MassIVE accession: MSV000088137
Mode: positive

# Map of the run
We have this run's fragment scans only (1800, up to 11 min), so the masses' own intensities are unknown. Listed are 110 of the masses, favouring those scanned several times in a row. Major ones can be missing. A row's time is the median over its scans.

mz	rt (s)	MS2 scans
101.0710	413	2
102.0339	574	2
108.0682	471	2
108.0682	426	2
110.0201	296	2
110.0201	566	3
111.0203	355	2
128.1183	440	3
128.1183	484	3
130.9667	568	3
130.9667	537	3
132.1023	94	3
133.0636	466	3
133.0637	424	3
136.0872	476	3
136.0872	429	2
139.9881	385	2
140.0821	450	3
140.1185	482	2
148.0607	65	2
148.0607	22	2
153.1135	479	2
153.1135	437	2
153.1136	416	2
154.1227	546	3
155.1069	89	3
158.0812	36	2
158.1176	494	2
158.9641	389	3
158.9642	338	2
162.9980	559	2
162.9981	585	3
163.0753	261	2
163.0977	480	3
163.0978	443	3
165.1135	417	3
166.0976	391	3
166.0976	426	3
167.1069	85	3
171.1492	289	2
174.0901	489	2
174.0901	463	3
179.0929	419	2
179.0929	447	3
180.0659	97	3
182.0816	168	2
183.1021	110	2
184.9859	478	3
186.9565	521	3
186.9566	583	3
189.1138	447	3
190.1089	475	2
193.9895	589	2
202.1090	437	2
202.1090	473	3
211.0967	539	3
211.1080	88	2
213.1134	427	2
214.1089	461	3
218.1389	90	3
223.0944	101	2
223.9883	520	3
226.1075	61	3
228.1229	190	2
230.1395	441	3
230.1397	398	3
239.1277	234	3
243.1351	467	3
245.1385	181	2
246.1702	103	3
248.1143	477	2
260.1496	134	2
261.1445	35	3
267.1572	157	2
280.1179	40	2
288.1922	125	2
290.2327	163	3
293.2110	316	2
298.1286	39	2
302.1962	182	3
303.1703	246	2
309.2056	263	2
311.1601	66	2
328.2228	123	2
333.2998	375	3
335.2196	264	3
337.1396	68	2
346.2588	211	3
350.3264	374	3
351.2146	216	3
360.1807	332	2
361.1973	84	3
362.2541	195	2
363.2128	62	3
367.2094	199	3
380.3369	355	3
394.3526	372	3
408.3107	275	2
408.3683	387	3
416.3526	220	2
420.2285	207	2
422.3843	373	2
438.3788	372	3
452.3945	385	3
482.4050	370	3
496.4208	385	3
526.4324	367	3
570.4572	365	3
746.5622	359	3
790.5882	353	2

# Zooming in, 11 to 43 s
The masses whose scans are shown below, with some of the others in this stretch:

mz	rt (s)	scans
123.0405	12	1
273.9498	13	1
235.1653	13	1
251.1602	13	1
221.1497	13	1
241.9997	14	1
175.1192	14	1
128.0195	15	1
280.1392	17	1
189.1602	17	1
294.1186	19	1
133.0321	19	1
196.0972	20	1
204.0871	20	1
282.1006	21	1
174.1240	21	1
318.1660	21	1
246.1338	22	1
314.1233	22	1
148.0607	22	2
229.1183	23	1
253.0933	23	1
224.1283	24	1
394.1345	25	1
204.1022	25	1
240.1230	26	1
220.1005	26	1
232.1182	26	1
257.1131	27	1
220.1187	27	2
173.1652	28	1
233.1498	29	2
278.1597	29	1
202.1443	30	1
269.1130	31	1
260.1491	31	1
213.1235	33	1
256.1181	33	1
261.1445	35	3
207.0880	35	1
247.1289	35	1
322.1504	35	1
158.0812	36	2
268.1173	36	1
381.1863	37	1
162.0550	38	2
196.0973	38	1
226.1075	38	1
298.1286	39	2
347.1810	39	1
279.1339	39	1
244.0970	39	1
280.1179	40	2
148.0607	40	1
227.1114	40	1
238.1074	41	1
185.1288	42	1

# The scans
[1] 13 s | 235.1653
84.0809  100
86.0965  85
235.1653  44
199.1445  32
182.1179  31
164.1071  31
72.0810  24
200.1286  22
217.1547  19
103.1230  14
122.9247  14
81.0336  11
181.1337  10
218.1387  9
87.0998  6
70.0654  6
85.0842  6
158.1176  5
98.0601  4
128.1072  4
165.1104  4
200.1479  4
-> Likely formula C10H22N2O4 ([M+H]+, ion C10H23N2O4+).
Possible structures for C10H22N2O4 [M+H]+ (probability):
1-(5-aminopentylamino)-3,4,5-trihydroxypentan-2-one, NCCCCCNCC(=O)C(O)C(O)CO: 0.39
NCCCCCNCC1OC(O)C(O)C1O (in silico): 0.03
none of these: 0.58
Peak assignments:
235.1653 precursor
218.1387 C10H20NO4+ (NH3 lost)
217.1547 C10H21N2O3+ (H2O lost)
200.1286 C10H18NO3+ (H2O + NH3 lost)
199.1445 C10H19N2O2+ (2 H2O lost)
182.1179 C10H16NO2+ (2 H2O + NH3 lost)
181.1337 C10H17N2O+ (3 H2O lost)
164.1071 C10H14NO+
158.1176 C8H16NO2+ (C2H7NO2 lost)
128.1072 C7H14NO+
103.1230 C5H15N2+
98.0601 C5H8NO+
86.0965 C5H12N+
84.0809 C5H10N+
81.0336 C5H5O+
72.0810 C4H10N+
70.0654 C4H8N+

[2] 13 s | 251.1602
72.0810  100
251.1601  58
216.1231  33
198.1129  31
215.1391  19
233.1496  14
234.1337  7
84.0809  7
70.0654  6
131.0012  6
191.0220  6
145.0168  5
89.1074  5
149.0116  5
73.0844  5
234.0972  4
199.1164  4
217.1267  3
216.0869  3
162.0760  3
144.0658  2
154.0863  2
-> Likely formula C10H22N2O5 ([M+H]+, ion C10H23N2O5+).
Possible structures for C10H22N2O5 [M+H]+ (probability):
NCCCCNCC(=O)C(O)C(O)C(O)CO (in silico): 0.05
NCCCCNC1C(O)OC(CO)C(O)C1O (in silico): 0.04
NCCCCNCC1(O)OC(CO)C(O)C1O (in silico): 0.04
NCCCCNC(C=O)C(O)C(O)C(O)CO (in silico): 0.03
none of these: 0.84
Peak assignments:
251.1601 precursor
234.1337 C10H20NO5+ (NH3 lost)
233.1496 C10H21N2O4+ (H2O lost)
216.1231 C10H18NO4+ (H2O + NH3 lost)
215.1391 C10H19N2O3+ (2 H2O lost)
198.1129 C10H16NO3+ (2 H2O + NH3 lost)
89.1074 C4H13N2+
84.0809 C5H10N+
72.0810 C4H10N+
70.0654 C4H8N+

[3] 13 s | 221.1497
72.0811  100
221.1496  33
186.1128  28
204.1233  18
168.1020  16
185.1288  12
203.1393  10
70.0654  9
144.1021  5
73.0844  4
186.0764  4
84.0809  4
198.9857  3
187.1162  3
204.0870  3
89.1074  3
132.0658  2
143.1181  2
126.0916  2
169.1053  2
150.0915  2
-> Likely formula C9H20N2O4 ([M+H]+, ion C9H21N2O4+). Class: Organooxygen compounds.
Possible structures for C9H20N2O4 [M+H]+ (probability):
NCCCCNCC(=O)C(O)C(O)CO (in silico): 0.18
2-(4-aminobutylamino)oxane-3,4,5-triol, NCCCCNC1OCC(O)C(O)C1O: 0.07
none of these: 0.75
Peak assignments:
221.1496 precursor
204.1233 C9H18NO4+ (NH3 lost)
203.1393 C9H19N2O3+ (H2O lost)
186.1128 C9H16NO3+ (H2O + NH3 lost)
185.1288 C9H17N2O2+ (2 H2O lost)
168.1020 C9H14NO2+ (2 H2O + NH3 lost)
144.1021 C7H14NO2+ (C2H7NO2 lost)
72.0811 C4H10N+
70.0654 C4H8N+

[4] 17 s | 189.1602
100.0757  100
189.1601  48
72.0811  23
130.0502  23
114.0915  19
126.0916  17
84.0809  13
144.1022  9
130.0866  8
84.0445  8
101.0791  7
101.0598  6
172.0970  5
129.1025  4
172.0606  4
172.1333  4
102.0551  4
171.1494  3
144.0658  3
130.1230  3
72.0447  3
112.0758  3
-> Composition C9H21N2O2+; not identified further.
Peak assignments:
189.1601 precursor
172.1333 C9H18NO2+ (NH3 lost)
144.1022 C7H14NO2+ (C2H7N lost)
130.0866 C6H12NO2+ (C3H9N lost)
129.1025 C6H13N2O+ (C3H8O lost)
126.0916 C7H12NO+
114.0915 C6H12NO+ (C3H9NO lost)
102.0551 C4H8NO2+ (C5H13N lost)
101.0598 C5H9O2+ (C4H12N2 lost)
100.0757 C5H10NO+ (C4H11NO lost)
84.0809 C5H10N+
84.0445 C4H6NO+
72.0811 C4H10N+

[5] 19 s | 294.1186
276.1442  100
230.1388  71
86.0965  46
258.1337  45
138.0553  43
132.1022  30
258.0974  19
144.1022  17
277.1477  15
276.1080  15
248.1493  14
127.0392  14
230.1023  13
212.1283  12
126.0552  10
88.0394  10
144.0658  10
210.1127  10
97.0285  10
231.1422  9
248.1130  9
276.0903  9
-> Composition C11H20NO8+; not identified further. This scan alone may not settle the call.

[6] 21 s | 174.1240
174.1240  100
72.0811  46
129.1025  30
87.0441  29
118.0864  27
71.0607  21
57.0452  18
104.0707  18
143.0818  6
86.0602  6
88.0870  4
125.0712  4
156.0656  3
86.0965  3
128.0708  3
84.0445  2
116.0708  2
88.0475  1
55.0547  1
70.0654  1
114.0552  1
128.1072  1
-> Likely formula C7H15N3O2 ([M+H]+, ion C7H16N3O2+).
Possible structures for C7H15N3O2 [M+H]+ (probability):
CN=C(N)NC(C(=O)O)C(C)C (in silico): 0.05
CN=C(NC)NCCCC(=O)O (in silico): 0.04
NIO, CC(=N)NCCCC(N)C(=O)O: 0.04
none of these: 0.87
Peak assignments:
174.1240 precursor
143.0818 C6H11N2O2+ (CH5N lost)
129.1025 C6H13N2O+ (CH3NO lost)
128.0708 C6H10NO2+ (CH6N2 lost)
125.0712 C6H9N2O+
118.0864 C5H12NO2+ (C2H4N2 lost)
104.0707 C4H10NO2+ (C3H6N2 lost)
88.0870 C3H10N3+ (C4H6O2 lost)
87.0441 C4H7O2+ (C3H9N3 lost)
86.0965 C5H12N+ (C2H4N2O2 lost)
86.0602 C4H8NO+ (C3H8N2O lost)
84.0445 C4H6NO+ (C3H10N2O lost)
72.0811 C4H10N+
71.0607 C3H7N2+
57.0452 C2H5N2+

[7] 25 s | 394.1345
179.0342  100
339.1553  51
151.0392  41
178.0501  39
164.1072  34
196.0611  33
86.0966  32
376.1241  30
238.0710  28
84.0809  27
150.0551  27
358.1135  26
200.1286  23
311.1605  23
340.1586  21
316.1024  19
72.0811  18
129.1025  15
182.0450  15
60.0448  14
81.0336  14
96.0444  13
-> Likely formula C15H23NO11 ([M+H]+, ion C15H24NO11+).
Possible structures for C15H23NO11 [M+H]+ (probability):
CC(=O)NC1C(O)CC(O)(C(=O)O)OC1C(OC(C)=O)C(O)COC(C)=O: 0.13
CC(=O)NC(C(O)CC(=O)C(=O)O)C(O)C(OC(C)=O)C(O)COC(C)=O: 0.05
CC(=O)NC1C(O)CC(O)(C(=O)O)OC1C(O)C(COC(C)=O)OC(C)=O: 0.04
none of these: 0.78
Peak assignments:
376.1241 C15H22NO10+ (H2O lost)
358.1135 C15H20NO9+ (2 H2O lost)
316.1024 C13H18NO8+ (C2H6O3 lost)
200.1286 C10H18NO3+
196.0611 C9H10NO4+
182.0450 C8H8NO4+
179.0342 C9H7O4+
178.0501 C9H8NO3+
164.1072 C10H14NO+
151.0392 C8H7O3+
150.0551 C8H8NO2+
96.0444 C5H6NO+
86.0966 C5H12N+
84.0809 C5H10N+
81.0336 C5H5O+
72.0811 C4H10N+
60.0448 C2H6NO+

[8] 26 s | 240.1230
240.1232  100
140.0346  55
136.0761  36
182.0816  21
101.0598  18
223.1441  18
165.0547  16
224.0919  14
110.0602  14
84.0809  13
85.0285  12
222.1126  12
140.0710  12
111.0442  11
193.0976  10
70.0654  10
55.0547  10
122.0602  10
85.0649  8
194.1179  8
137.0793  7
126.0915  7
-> Likely formula C12H17NO4 ([M+H]+, ion C12H18NO4+).
Possible structures for C12H17NO4 [M+H]+ (probability):
CC(CO)NC(Cc1ccc(O)cc1)C(=O)O: 0.18
none of these: 0.82
Peak assignments:
240.1232 precursor
224.0919 C11H14NO4+ (CH4 lost)
222.1126 C12H16NO3+ (H2O lost)
194.1179 C11H16NO2+ (CH2O2 lost)
182.0816 C9H12NO3+ (C3H6O lost)
165.0547 C9H9O3+ (C3H9NO lost)
140.0710 C7H10NO2+
140.0346 C6H6NO3+
136.0761 C8H10NO+
126.0915 C7H12NO+
122.0602 C7H8NO+
111.0442 C6H7O2+
110.0602 C6H8NO+
101.0598 C5H9O2+
85.0649 C5H9O+
85.0285 C4H5O2+
84.0809 C5H10N+
70.0654 C4H8N+
55.0547 C4H7+

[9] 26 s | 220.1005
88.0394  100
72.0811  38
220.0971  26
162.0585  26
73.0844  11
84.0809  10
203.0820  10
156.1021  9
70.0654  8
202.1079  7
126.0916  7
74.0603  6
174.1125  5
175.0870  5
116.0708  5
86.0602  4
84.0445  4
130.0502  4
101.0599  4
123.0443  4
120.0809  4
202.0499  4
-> Likely formula C9H17NO3S ([M+H]+, ion C9H18NO3S+). Class: Carboxylic acids and derivatives.
Peak assignments:
174.1125 C8H16NO3+ (CH2S lost)
162.0585 C6H12NO2S+ (C3H6O lost)
156.1021 C8H14NO2+ (CH4OS lost)
130.0502 C5H8NO3+ (C4H10S lost)
126.0916 C7H12NO+ (C2H6O2S lost)
123.0443 C7H7O2+
120.0809 C8H10N+
116.0708 C5H10NO2+
101.0599 C5H9O2+
88.0394 C3H6NO2+
86.0602 C4H8NO+
84.0809 C5H10N+
84.0445 C4H6NO+
74.0603 C3H8NO+
72.0811 C4H10N+
70.0654 C4H8N+

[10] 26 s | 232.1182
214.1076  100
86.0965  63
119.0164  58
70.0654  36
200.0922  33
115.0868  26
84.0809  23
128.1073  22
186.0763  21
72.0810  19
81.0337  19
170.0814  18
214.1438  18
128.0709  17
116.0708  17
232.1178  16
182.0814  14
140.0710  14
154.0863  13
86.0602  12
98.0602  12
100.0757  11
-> Likely formula C10H17NO5 ([M+H]+, ion C10H18NO5+).
Peak assignments:
232.1178 precursor
214.1076 C10H16NO4+ (H2O lost)
200.0922 C9H14NO4+ (CH4O lost)
186.0763 C8H12NO4+ (C2H6O lost)
182.0814 C9H12NO3+
170.0814 C8H12NO3+ (C2H6O2 lost)
154.0863 C8H12NO2+ (C2H6O3 lost)
140.0710 C7H10NO2+ (C3H8O3 lost)
128.1073 C7H14NO+
128.0709 C6H10NO2+
116.0708 C5H10NO2+
100.0757 C5H10NO+
98.0602 C5H8NO+
86.0965 C5H12N+
86.0602 C4H8NO+
84.0809 C5H10N+
81.0337 C5H5O+
72.0810 C4H10N+
70.0654 C4H8N+

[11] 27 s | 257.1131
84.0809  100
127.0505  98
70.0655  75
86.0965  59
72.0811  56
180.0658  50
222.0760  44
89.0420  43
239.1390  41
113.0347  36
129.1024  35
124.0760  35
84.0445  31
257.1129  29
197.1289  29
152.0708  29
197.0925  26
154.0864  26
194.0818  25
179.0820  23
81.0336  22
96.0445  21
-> Composition C11H17N2O5+; not identified further.
Peak assignments:
257.1129 precursor
222.0760 C11H12NO4+ (H2O + NH3 lost)
197.0925 C9H13N2O3+ (C2H4O2 lost)
194.0818 C10H12NO3+ (CH5NO2 lost)
180.0658 C9H10NO3+ (C2H7NO2 lost)
179.0820 C9H11N2O2+ (C2H6O3 lost)
154.0864 C8H12NO2+
152.0708 C8H10NO2+
129.1024 C6H13N2O+
127.0505 C5H7N2O2+
124.0760 C7H10NO+
113.0347 C4H5N2O2+
96.0445 C5H6NO+
86.0965 C5H12N+
84.0809 C5H10N+
84.0445 C4H6NO+
81.0336 C5H5O+
72.0811 C4H10N+
70.0655 C4H8N+

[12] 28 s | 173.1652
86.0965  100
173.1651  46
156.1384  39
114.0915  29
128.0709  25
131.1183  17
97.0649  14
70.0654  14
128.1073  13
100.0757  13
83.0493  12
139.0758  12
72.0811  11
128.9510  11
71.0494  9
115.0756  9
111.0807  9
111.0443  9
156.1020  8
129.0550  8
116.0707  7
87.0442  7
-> Likely formula C9H20N2O ([M+H]+, ion C9H21N2O+).
Peak assignments:
173.1651 precursor
156.1384 C9H18NO+ (NH3 lost)
131.1183 C6H15N2O+ (C3H6 lost)
128.1073 C7H14NO+ (C2H7N lost)
114.0915 C6H12NO+ (C3H9N lost)
100.0757 C5H10NO+ (C4H11N lost)
86.0965 C5H12N+ (C4H9NO lost)
83.0493 C5H7O+
72.0811 C4H10N+
71.0494 C4H7O+
70.0654 C4H8N+

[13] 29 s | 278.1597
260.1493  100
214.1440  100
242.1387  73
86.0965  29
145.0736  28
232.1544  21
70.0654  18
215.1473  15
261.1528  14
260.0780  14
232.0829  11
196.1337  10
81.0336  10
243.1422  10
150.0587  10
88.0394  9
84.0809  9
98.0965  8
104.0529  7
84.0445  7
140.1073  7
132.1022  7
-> Ion formula probably C12H24NO6+.
Peak assignments:
260.1493 C12H22NO5+ (H2O lost)
242.1387 C12H20NO4+ (2 H2O lost)
232.1544 C11H22NO4+ (CH2O2 lost)
214.1440 C11H20NO3+ (CH2O2 + H2O lost)
196.1337 C11H18NO2+
140.1073 C8H14NO+
132.1022 C6H14NO2+
98.0965 C6H12N+
88.0394 C3H6NO2+
86.0965 C5H12N+
84.0809 C5H10N+
84.0445 C4H6NO+
81.0336 C5H5O+
70.0654 C4H8N+

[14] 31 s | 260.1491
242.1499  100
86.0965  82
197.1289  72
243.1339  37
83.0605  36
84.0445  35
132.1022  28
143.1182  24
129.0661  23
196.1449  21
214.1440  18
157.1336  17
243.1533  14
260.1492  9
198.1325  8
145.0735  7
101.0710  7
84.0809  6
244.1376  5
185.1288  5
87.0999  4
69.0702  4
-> Ion formula probably C12H22NO5+. Another ion of the same compound would help confirm this. Some main peaks are unassigned, so the spectrum may be mixed.

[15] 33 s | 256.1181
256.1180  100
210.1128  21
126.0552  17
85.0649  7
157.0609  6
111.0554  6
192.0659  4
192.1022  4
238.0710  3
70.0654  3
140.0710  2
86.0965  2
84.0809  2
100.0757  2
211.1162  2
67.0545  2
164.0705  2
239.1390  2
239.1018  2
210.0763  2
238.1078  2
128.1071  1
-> Likely formula C12H17NO5 ([M+H]+, ion C12H18NO5+).
Peak assignments:
256.1180 precursor
238.1078 C12H16NO4+ (H2O lost)
210.1128 C11H16NO3+ (CH2O2 lost)
210.0763 C10H12NO4+ (C2H6O lost)
192.1022 C11H14NO2+ (CH2O2 + H2O lost)
192.0659 C10H10NO3+
164.0705 C9H10NO2+ (C3H8O3 lost)
140.0710 C7H10NO2+
128.1071 C7H14NO+
126.0552 C6H8NO2+
100.0757 C5H10NO+
86.0965 C5H12N+
85.0649 C5H9O+
84.0809 C5H10N+
70.0654 C4H8N+
67.0545 C5H7+

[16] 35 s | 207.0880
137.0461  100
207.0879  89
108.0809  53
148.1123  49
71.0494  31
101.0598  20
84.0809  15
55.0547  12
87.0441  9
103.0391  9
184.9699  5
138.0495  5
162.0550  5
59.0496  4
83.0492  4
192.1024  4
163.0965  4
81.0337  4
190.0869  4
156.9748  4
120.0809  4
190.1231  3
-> Likely formula C9H10N4O2 ([M+H]+, ion C9H11N4O2+).
Peak assignments:
207.0879 precursor
137.0461 C5H5N4O+ (C4H6O lost)
108.0809 C7H10N+ (C2HN3O2 lost)
101.0598 C5H9O2+
87.0441 C4H7O2+
83.0492 C5H7O+
71.0494 C4H7O+
59.0496 C3H7O+
55.0547 C4H7+

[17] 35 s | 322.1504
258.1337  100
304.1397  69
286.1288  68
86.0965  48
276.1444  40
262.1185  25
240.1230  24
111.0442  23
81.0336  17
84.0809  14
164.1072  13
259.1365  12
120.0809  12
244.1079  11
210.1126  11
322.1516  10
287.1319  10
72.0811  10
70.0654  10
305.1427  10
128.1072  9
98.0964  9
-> Likely formula C13H23NO8 ([M+H]+, ion C13H24NO8+).
Peak assignments:
322.1516 precursor
304.1397 C13H22NO7+ (H2O lost)
286.1288 C13H20NO6+ (2 H2O lost)
276.1444 C12H22NO6+ (CH2O2 lost)
258.1337 C12H20NO5+ (CH2O2 + H2O lost)
240.1230 C12H18NO4+
210.1126 C11H16NO3+
164.1072 C10H14NO+
128.1072 C7H14NO+
120.0809 C8H10N+
111.0442 C6H7O2+
98.0964 C6H12N+
86.0965 C5H12N+
84.0809 C5H10N+
81.0336 C5H5O+
72.0811 C4H10N+
70.0654 C4H8N+

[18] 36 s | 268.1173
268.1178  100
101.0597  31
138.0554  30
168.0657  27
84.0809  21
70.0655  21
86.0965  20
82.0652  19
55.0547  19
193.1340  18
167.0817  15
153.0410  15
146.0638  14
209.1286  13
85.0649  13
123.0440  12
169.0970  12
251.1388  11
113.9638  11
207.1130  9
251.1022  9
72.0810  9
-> Ion formula probably C13H18NO5+. This scan alone may not settle the call.
Peak assignments:
268.1178 precursor
168.0657 C8H10NO3+
138.0554 C7H8NO2+
123.0440 C7H7O2+
101.0597 C5H9O2+
86.0965 C5H12N+
85.0649 C5H9O+
84.0809 C5H10N+
82.0652 C5H8N+
72.0810 C4H10N+
70.0655 C4H8N+
55.0547 C4H7+

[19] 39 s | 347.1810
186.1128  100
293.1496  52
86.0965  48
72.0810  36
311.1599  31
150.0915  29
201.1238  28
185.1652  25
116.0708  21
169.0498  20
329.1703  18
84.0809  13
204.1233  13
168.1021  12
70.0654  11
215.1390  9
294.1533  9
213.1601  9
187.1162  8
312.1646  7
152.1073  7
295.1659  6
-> Likely formula C15H26N2O7 ([M+H]+, ion C15H27N2O7+).
Peak assignments:
329.1703 C15H25N2O6+ (H2O lost)
311.1599 C15H23N2O5+ (2 H2O lost)
293.1496 C15H21N2O4+ (3 H2O lost)
215.1390 C10H19N2O3+
213.1601 C11H21N2O2+
204.1233 C9H18NO4+
201.1238 C9H17N2O3+
186.1128 C9H16NO3+
185.1652 C10H21N2O+
169.0498 C8H9O4+
168.1021 C9H14NO2+
152.1073 C9H14NO+
150.0915 C9H12NO+
116.0708 C5H10NO2+
86.0965 C5H12N+
84.0809 C5H10N+
72.0810 C4H10N+
70.0654 C4H8N+

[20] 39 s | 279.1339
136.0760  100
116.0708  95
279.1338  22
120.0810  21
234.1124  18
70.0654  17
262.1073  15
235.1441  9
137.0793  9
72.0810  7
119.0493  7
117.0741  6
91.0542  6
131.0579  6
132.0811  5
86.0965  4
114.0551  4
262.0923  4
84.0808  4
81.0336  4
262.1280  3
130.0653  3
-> Likely formula C14H18N2O4 ([M+H]+, ion C14H19N2O4+).
Peak assignments:
279.1338 precursor
262.1073 C14H16NO4+ (NH3 lost)
235.1441 C13H19N2O2+ (CO2 lost)
234.1124 C13H16NO3+ (CH3NO lost)
136.0760 C8H10NO+
132.0811 C9H10N+
120.0810 C8H10N+
119.0493 C8H7O+
116.0708 C5H10NO2+
114.0551 C5H8NO2+
91.0542 C7H7+
86.0965 C5H12N+
72.0810 C4H10N+
70.0654 C4H8N+

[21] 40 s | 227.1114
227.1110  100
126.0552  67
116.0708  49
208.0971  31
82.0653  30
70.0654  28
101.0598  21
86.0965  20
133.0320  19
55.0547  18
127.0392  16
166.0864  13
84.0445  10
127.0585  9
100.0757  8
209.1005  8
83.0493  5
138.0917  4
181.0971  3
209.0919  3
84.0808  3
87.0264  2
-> Composition C11H16NO4+; not identified further. The selected precursor is its M+1 isotope peak.

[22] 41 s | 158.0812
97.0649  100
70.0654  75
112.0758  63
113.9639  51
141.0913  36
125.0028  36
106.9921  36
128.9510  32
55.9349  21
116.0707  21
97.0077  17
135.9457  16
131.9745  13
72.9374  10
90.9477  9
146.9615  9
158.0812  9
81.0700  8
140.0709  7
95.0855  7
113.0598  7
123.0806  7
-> Composition C7H12NO3+; not identified further. May be an in-source fragment.
Peak assignments:
158.0812 precursor
140.0709 C7H10NO2+ (H2O lost)
116.0707 C5H10NO2+ (C2H2O lost)
113.0598 C6H9O2+ (CH3NO lost)
112.0758 C6H10NO+ (CH2O2 lost)
97.0649 C6H9O+ (CH3NO2 lost)
81.0700 C6H9+ (CH3NO3 lost)
70.0654 C4H8N+ (C3H4O3 lost)

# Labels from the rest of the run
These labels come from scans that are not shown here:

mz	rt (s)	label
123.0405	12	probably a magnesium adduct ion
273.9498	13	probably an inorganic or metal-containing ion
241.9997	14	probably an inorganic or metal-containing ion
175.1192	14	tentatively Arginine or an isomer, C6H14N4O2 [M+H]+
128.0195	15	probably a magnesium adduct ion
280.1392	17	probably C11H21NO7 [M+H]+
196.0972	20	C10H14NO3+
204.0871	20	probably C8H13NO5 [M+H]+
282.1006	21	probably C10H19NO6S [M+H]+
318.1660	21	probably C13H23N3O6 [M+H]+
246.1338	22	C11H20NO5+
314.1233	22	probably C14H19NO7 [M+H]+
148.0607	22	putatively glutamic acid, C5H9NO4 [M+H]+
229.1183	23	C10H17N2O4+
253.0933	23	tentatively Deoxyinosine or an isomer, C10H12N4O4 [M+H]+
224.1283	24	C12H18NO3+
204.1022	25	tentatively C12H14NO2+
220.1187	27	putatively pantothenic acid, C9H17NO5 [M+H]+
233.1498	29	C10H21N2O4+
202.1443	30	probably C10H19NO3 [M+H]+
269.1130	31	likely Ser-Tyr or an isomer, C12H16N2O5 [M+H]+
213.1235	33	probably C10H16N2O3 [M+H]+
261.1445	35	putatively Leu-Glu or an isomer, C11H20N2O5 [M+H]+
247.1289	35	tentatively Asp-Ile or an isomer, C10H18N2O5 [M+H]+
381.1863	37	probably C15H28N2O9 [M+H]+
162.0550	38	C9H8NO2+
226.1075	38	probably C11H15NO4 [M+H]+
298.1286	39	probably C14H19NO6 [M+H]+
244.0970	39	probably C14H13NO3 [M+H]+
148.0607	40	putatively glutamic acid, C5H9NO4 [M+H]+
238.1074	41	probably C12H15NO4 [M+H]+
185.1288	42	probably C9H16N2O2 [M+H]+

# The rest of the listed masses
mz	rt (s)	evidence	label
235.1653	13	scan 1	probably C10H22N2O4 [M+H]+
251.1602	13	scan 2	probably C10H22N2O5 [M+H]+
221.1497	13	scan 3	probably C9H20N2O4 [M+H]+
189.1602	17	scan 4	C9H21N2O2+
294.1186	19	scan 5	probably C11H20NO8+
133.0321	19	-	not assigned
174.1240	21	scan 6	probably C7H15N3O2 [M+H]+
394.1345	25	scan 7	probably C15H23NO11 [M+H]+
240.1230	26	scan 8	probably C12H17NO4 [M+H]+
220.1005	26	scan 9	probably C9H17NO3S [M+H]+
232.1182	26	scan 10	probably C10H17NO5 [M+H]+
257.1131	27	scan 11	C11H17N2O5+
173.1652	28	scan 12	probably C9H20N2O [M+H]+
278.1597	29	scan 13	tentatively C12H24NO6+
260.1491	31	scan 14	tentatively C12H22NO5+ (the spectrum may be mixed)
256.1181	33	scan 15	probably C12H17NO5 [M+H]+
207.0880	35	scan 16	probably C9H10N4O2 [M+H]+
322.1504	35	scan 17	probably C13H23NO8 [M+H]+
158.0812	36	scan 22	C7H12NO3+
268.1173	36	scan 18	tentatively C13H18NO5+
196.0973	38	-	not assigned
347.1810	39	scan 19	probably C15H26N2O7 [M+H]+
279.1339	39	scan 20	probably C14H18N2O4 [M+H]+
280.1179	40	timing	probably [M+H-H2O]+ of the molecule that gives 298.1286 (C14H19NO6)
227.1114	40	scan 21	perhaps an isotope peak of C11H16NO4+

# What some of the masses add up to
- At 39 s, 2 masses probably come from one molecule, C14H19NO6: 298.1286 [M+H]+ and 280.1179 [M+H-H2O]+.